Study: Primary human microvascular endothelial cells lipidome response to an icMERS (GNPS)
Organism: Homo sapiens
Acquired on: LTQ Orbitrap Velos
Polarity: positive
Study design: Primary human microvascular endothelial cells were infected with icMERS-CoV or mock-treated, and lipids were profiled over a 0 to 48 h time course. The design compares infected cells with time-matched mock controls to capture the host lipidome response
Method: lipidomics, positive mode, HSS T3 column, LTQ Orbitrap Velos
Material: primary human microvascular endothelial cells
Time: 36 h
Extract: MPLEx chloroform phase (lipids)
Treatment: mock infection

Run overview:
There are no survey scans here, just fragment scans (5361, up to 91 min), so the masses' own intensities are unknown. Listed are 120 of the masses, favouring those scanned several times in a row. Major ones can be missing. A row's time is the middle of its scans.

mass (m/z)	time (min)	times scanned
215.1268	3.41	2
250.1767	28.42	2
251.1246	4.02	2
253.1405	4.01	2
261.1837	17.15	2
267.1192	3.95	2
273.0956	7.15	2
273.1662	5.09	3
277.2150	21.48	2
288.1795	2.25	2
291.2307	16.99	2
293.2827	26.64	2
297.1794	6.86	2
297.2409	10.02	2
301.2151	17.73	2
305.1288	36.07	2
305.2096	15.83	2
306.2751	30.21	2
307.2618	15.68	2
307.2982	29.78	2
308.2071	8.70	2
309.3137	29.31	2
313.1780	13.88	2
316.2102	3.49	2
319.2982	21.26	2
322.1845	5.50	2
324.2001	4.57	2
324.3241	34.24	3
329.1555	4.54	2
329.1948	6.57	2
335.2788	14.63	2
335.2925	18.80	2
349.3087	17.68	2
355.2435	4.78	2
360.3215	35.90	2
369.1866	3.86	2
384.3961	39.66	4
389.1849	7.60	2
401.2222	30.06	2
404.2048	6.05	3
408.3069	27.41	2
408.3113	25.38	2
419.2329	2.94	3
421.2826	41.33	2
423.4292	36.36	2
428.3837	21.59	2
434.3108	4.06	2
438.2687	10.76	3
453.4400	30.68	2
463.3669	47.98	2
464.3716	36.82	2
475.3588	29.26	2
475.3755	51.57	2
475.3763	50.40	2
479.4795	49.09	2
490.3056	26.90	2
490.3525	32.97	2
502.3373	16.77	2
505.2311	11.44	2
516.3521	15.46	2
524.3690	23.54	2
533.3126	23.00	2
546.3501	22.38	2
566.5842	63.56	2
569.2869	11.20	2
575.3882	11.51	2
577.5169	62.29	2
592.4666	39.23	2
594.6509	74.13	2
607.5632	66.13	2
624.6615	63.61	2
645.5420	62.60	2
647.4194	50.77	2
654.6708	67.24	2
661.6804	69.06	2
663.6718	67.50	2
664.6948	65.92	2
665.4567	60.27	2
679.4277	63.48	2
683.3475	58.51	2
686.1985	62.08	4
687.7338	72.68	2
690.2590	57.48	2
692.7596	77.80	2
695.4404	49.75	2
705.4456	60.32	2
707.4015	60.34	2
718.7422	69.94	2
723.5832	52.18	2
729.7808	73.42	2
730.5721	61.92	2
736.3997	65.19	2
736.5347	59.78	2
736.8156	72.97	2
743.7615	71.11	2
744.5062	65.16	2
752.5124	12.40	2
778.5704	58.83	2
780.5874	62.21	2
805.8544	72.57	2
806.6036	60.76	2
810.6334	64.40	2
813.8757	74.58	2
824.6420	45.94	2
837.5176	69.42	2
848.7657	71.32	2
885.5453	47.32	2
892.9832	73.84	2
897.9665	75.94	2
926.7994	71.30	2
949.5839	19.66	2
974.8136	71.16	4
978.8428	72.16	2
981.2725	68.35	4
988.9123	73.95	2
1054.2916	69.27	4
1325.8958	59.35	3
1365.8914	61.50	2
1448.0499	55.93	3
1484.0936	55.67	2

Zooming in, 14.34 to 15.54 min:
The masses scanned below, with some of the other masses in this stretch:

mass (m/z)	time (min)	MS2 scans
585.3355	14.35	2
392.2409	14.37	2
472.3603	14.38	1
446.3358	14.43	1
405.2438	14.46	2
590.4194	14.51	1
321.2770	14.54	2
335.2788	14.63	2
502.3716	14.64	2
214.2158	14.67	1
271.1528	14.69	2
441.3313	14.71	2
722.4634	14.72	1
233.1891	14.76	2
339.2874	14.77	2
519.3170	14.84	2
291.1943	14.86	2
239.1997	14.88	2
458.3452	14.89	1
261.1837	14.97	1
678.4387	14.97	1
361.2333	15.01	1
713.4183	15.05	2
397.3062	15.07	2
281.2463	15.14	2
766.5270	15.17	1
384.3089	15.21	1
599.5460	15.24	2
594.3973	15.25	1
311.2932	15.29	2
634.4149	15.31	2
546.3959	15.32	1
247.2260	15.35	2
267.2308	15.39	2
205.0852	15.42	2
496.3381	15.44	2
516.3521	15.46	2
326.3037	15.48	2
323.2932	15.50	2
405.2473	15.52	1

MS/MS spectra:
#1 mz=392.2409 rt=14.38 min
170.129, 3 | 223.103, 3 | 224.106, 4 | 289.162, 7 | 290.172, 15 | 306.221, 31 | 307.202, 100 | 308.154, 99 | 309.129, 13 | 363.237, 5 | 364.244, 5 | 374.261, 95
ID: Ion formula probably C22H34NO5+. Much of the strong signal is not assigned to this ion.

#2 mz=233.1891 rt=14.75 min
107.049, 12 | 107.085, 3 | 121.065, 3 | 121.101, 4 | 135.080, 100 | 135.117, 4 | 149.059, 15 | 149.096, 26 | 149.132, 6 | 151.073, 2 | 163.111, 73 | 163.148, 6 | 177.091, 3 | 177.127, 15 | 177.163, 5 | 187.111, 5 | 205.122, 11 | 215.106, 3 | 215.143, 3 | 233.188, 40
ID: Ion formula C16H25O+; adduct and structure open.
Fragment ions: 233.188 precursor | 177.163 C13H21+ (C3H4O lost) | 177.127 C12H17O+ (C4H8 lost) | 163.148 C12H19+ (C4H6O lost) | 163.111 C11H15O+ (C5H10 lost) | 149.132 C11H17+ (C5H8O lost) | 149.096 C10H13O+ (C6H12 lost) | 135.080 C9H11O+ (C7H14 lost) | 107.049 C7H7O+ (C9H18 lost)
Ranked candidates for C16H24O [M+H]+: 6-ethoxy-1,1,4,4-tetramethyl-2,3-dihydronaphthalene, CCOc1ccc2c(c1)C(C)(C)CCC2(C)C, p=0.06 | 3-ethyl-5,5,8,8-tetramethyl-6,7-dihydronaphthalen-2-ol, CCc1cc2c(cc1O)C(C)(C)CCC2(C)C, p=0.05 | not listed, p=0.89

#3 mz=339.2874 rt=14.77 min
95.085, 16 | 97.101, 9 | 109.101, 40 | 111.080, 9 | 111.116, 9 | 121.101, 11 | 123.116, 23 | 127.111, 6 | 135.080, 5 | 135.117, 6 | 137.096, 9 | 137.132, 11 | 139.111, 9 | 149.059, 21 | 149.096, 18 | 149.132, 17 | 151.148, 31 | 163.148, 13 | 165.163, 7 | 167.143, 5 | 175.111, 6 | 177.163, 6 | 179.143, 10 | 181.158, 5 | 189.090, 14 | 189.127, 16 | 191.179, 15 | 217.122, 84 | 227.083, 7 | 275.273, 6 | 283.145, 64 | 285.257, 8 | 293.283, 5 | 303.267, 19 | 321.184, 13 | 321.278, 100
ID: Ion formula C21H39O3+; adduct and structure open.
Fragment ions: 321.278 C21H37O2+ (H2O lost) | 303.267 C21H35O+ (2 H2O lost) | 293.283 C20H37O+ (CH2O2 lost) | 285.257 C21H33+ (3 H2O lost) | 275.273 C20H35+ (CH2O2 + H2O lost) | 191.179 C14H23+ (C7H16O3 lost) | 181.158 C12H21O+ (C9H18O2 lost) | 179.143 C12H19O+ (C9H20O2 lost) | 177.163 C13H21+ (C8H18O3 lost) | 175.111 C12H15O+ | 167.143 C11H19O+ (C10H20O2 lost) | 165.163 C12H21+ (C9H18O3 lost) | 163.148 C12H19+ (C9H20O3 lost) | 151.148 C11H19+ (C10H20O3 lost) | 149.132 C11H17+ (C10H22O3 lost) | 149.096 C10H13O+ | 139.111 C9H15O+ | 137.132 C10H17+ | 137.096 C9H13O+ | 135.117 C10H15+ | 135.080 C9H11O+ | 127.111 C8H15O+ | 123.116 C9H15+ | 121.101 C9H13+ | 111.116 C8H15+ | 111.080 C7H11O+ | 109.101 C8H13+ | 97.101 C7H13+ | 95.085 C7H11+

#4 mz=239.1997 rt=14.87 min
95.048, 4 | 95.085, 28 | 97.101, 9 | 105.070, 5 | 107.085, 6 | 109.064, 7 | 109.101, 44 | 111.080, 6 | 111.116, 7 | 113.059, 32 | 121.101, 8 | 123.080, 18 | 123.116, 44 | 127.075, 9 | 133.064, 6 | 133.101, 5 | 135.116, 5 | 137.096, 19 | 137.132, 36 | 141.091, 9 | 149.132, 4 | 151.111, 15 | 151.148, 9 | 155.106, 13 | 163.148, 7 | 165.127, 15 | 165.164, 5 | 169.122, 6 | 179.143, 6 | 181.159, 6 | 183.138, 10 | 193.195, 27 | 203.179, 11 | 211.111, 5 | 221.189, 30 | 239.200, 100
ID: C15H27O2+; most likely C15H26O2 as [M+H]+. No structure assigned.
Fragment ions: 239.200 precursor | 221.189 C15H25O+ (H2O lost) | 203.179 C15H23+ (2 H2O lost) | 193.195 C14H25+ (CH2O2 lost) | 183.138 C11H19O2+ (C4H8 lost) | 181.159 C12H21O+ (C3H6O lost) | 179.143 C12H19O+ (C3H8O lost) | 169.122 C10H17O2+ (C5H10 lost) | 165.164 C12H21+ (C3H6O2 lost) | 165.127 C11H17O+ (C4H10O lost) | 163.148 C12H19+ (C3H8O2 lost) | 155.106 C9H15O2+ (C6H12 lost) | 151.148 C11H19+ (C4H8O2 lost) | 151.111 C10H15O+ (C5H12O lost) | 149.132 C11H17+ (C4H10O2 lost) | 141.091 C8H13O2+ (C7H14 lost) | 137.132 C10H17+ (C5H10O2 lost) | 137.096 C9H13O+ (C6H14O lost) | 135.116 C10H15+ (C5H12O2 lost) | 127.075 C7H11O2+ (C8H16 lost) | 123.116 C9H15+ (C6H12O2 lost) | 123.080 C8H11O+ (C7H16O lost) | 121.101 C9H13+ (C6H14O2 lost) | 113.059 C6H9O2+ (C9H18 lost) | 111.116 C8H15+ (C7H12O2 lost) | 111.080 C7H11O+ (C8H16O lost) | 109.101 C8H13+ (C7H14O2 lost) | 109.064 C7H9O+ (C8H18O lost) | 107.085 C8H11+ (C7H16O2 lost) | 105.070 C8H9+ | 97.101 C7H13+ (C8H14O2 lost) | 95.085 C7H11+ (C8H16O2 lost) | 95.048 C6H7O+ (C9H20O lost)

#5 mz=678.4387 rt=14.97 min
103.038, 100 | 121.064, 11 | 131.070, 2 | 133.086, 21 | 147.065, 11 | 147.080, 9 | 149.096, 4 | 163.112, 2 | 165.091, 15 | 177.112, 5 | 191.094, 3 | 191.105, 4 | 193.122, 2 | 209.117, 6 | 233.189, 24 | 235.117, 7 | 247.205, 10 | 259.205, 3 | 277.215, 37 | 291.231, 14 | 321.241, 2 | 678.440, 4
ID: C34H64NO12+; most likely C34H60O12 as [M+NH4]+. No structure assigned.
Fragment ions: 678.440 precursor | 291.231 C19H31O2+ | 277.215 C18H29O2+ | 247.205 C17H27O+ | 235.117 C10H19O6+ | 233.189 C16H25O+ | 209.117 C12H17O3+ | 177.112 C8H17O4+ | 165.091 C10H13O2+ | 147.080 C10H11O+ | 147.065 C6H11O4+ | 133.086 C6H13O3+ | 121.064 C8H9O+ | 103.038 C4H7O3+
Ranked candidates for C34H60O12 [M+NH4]+: CC(C)(C)CC(C)(C)c1ccc(OCCOCCOCCOCCOCCOCCOCCOCCOCCOCC(=O)O)cc1 (in silico), p=0.14 | CCCCCCCCc1ccc(OCCOCCOCCOCCOCCOCCOCCOCCOCCOCC(=O)O)cc1, p=0.14 | not listed, p=0.72

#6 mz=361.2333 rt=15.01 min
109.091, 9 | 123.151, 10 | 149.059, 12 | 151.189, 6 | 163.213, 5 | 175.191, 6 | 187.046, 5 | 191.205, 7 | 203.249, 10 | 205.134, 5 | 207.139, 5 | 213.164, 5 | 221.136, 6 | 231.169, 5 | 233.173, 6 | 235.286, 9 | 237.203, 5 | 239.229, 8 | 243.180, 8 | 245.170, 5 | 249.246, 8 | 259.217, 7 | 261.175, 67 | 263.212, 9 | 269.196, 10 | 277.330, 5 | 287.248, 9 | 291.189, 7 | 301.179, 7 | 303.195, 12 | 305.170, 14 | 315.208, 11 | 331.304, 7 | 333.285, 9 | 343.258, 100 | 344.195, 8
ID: Ion formula probably C20H34NaO4+. This ion alone may not settle the call.

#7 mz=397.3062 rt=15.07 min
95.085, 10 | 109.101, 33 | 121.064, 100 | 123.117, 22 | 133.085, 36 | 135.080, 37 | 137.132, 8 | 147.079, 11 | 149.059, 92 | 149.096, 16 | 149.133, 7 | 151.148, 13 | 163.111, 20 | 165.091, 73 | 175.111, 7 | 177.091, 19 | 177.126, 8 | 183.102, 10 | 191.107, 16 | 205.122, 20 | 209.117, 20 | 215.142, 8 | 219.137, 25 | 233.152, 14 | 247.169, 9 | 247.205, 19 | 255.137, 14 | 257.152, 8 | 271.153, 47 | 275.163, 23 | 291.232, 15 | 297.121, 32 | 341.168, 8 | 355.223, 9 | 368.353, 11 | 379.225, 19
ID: Small ions: 163.111 C11H15O+, 151.148 C11H19+, 149.096 C10H13O+, 137.132 C10H17+, 135.080 C9H11O+, 133.085 C6H13O3+, 123.117 C9H15+, 121.064 C8H9O+, 109.101 C8H13+, 95.085 C7H11+. Formula candidates: C27H41O2+, score 0.12.

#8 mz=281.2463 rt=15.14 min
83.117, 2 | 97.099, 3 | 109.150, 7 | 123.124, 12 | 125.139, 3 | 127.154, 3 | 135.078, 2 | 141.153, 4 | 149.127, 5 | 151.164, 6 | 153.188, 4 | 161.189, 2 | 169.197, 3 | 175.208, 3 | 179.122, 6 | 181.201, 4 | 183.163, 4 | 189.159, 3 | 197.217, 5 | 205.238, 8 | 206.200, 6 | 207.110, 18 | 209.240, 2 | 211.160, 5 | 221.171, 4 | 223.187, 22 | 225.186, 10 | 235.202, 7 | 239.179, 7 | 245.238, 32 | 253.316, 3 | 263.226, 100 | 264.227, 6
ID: Ion formula C18H33O2+; adduct and structure open. This scan alone may not settle the call. Much of the strong signal is not assigned to this ion.

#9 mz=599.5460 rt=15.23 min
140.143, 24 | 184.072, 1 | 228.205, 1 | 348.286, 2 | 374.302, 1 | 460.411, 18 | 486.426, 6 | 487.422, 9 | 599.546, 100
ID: C35H67N8+; most likely C35H66N8 as [M+H]+. No structure assigned. Likely class: Organonitrogen compounds.
Fragment ions: 599.546 precursor | 487.422 C27H51N8+ (C8H16 lost) | 486.426 C28H52N7+ (C7H15N lost) | 460.411 C26H50N7+ (C9H17N lost) | 348.286 C18H34N7+ | 140.143 C9H18N+
Ranked candidates for C35H66N8 [M+H]+: CC(C)(C)CC(C)(C)Nc1nc2nc(n1)N(C1CC(C)(C)NC(C)(C)C1)CCCCCCN2C1CC(C)(C)NC(C)(C)C1, p=0.25 | Cc1nc(NC2CCCCC2)nc(N(CCCCCCN(C)C2CC(C)(C)NC(C)(C)C2)C2CC(C)(C)NC(C)(C)C2)n1, p=0.06 | not listed, p=0.69

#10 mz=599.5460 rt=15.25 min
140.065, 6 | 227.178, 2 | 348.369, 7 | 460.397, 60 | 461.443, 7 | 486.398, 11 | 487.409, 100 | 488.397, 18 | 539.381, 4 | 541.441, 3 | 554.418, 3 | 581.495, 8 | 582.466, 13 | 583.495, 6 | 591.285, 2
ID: Ion formula C35H67N8+; adduct and structure open. This scan alone may not settle the call.

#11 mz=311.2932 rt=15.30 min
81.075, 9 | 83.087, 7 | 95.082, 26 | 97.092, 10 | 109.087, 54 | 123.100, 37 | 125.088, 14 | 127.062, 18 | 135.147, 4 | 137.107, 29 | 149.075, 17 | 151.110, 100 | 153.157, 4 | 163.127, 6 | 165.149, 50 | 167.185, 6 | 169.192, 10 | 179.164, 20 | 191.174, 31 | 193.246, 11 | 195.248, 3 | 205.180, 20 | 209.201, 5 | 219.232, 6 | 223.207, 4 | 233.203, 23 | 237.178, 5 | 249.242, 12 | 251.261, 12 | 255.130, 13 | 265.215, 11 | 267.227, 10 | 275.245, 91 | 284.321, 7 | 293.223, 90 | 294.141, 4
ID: Ion formula probably C20H39O2+. Much of the strong signal is not assigned to this ion.

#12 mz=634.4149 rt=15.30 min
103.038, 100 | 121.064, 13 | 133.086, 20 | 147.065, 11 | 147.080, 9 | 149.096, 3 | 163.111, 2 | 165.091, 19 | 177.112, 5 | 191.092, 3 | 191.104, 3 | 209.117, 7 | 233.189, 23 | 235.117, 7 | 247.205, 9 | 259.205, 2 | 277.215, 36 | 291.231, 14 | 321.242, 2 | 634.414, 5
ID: C32H60NO11+; most likely C32H56O11 as [M+NH4]+. No structure assigned.
Fragment ions: 634.414 precursor | 291.231 C19H31O2+ | 277.215 C18H29O2+ | 247.205 C17H27O+ | 235.117 C10H19O6+ | 233.189 C16H25O+ | 209.117 C12H17O3+ | 177.112 C8H17O4+ | 165.091 C10H13O2+ | 147.080 C10H11O+ | 147.065 C6H11O4+ | 133.086 C6H13O3+ | 121.064 C8H9O+ | 103.038 C4H7O3+
Ranked candidates for C32H56O11 [M+NH4]+: CC(C)(C)CC(C)(C)c1ccc(OCCOCCOCCOCCOCCOCCOCCOCCOCC(=O)O)cc1 (in silico), p=0.16 | CCCCCCCCc1ccc(OCCOCCOCCOCCOCCOCCOCCOCCOCC(=O)O)cc1, p=0.07 | CCCCCCCCc1ccccc1OCCOCCOCCOCCOCCOCCOCCOCCOCC(=O)O, p=0.04 | not listed, p=0.73

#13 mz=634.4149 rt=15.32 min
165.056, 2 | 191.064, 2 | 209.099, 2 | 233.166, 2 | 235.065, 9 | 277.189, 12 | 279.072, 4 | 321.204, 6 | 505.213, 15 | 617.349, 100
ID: Ion formula C32H60NO11+; adduct and structure open. This scan alone may not settle the call. Much of the strong signal is not assigned to this ion.

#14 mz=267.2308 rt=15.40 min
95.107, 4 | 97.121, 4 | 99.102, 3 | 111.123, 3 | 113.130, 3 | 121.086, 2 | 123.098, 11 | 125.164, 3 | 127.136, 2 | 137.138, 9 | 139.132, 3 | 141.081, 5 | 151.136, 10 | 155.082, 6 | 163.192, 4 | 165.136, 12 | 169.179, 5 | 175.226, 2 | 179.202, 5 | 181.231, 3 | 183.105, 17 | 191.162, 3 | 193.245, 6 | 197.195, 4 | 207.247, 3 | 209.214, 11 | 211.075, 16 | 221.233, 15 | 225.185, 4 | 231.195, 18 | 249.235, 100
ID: Ion formula C17H31O2+; adduct and structure open. This scan alone may not settle the call. Much of the strong signal is not assigned to this ion.

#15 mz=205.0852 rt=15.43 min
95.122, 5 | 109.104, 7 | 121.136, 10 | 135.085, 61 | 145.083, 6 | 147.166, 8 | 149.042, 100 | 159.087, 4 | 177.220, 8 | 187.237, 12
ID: Ion formula probably C12H13O3+. This scan alone may not settle the call. Much of the strong signal is not assigned to this ion.

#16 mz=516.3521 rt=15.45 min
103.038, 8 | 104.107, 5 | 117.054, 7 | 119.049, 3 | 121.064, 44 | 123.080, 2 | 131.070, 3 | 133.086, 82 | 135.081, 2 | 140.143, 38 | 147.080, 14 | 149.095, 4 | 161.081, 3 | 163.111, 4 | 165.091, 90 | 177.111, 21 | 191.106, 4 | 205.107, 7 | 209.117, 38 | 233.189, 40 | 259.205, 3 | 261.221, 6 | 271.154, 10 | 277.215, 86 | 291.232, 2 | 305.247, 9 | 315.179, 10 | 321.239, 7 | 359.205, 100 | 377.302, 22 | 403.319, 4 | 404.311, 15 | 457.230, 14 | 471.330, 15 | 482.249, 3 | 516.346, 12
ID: Precursor loses CH3NO to 471.330. Small ions: 140.143 C9H18N+, 133.086 C6H13O3+, 121.064 C8H9O+, 117.054 C5H9O3+, 103.038 C4H7O3+. Formula candidates: C27H50NO8+, score 0.28.

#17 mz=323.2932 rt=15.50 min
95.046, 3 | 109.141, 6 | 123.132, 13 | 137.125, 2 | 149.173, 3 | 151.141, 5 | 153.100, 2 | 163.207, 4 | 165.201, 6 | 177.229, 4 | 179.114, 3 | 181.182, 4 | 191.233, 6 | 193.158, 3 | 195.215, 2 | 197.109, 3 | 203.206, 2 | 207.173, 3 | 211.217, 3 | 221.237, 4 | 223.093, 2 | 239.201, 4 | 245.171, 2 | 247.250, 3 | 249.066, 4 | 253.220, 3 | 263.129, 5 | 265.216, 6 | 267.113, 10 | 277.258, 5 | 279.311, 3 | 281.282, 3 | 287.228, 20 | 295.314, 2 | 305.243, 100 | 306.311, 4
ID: Ion formula C21H39O2+; adduct and structure open. This scan alone may not settle the call. Much of the strong signal is not assigned to this ion.

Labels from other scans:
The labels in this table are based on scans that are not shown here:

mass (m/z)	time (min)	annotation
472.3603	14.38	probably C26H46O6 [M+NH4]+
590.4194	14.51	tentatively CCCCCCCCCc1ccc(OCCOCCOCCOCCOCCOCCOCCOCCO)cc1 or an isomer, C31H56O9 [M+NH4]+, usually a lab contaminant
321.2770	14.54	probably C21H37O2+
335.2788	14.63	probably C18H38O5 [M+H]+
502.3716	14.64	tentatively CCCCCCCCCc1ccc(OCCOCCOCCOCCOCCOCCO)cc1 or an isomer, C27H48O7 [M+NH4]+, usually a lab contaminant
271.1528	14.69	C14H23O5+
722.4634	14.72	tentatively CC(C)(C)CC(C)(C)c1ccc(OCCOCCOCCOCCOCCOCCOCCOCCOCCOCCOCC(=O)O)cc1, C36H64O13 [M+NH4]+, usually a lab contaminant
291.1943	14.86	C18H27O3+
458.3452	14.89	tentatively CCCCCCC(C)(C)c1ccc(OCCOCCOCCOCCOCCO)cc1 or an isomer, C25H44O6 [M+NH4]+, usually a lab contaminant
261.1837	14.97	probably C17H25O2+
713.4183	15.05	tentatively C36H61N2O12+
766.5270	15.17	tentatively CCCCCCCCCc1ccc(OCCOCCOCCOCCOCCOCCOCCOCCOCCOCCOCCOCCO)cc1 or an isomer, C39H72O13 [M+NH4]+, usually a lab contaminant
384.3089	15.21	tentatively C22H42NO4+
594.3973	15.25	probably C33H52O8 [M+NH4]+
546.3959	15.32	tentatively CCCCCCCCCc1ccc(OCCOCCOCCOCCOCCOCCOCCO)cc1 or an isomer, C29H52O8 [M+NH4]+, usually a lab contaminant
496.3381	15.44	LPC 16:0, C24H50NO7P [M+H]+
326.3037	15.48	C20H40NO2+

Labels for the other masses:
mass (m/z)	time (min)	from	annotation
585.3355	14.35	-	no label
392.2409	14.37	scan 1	tentatively C22H34NO5+ (the spectrum may be mixed)
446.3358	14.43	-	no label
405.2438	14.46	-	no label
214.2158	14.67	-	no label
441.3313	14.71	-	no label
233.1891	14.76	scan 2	C16H25O+
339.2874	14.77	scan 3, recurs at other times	C21H39O3+ (perhaps background, or a peak's tail)
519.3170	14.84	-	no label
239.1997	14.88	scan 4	probably C15H26O2 [M+H]+
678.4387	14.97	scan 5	probably C34H60O12 [M+NH4]+
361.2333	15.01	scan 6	tentatively C20H34NaO4+
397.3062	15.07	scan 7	no label
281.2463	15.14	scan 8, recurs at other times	probably C18H33O2+ (the spectrum may be mixed) (perhaps background, or a peak's tail)
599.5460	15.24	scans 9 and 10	probably C35H66N8 [M+H]+
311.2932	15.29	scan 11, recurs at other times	tentatively C20H39O2+ (the spectrum may be mixed) (perhaps background, or a peak's tail)
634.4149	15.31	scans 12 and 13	probably C32H56O11 [M+NH4]+
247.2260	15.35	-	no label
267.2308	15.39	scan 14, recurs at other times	probably C17H31O2+ (the spectrum may be mixed) (perhaps background, or a peak's tail)
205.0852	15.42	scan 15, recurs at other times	tentatively C12H13O3+ (the spectrum may be mixed) (perhaps background, or a peak's tail)
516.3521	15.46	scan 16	no label
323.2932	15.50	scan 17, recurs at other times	probably C21H39O2+ (the spectrum may be mixed) (perhaps background, or a peak's tail)
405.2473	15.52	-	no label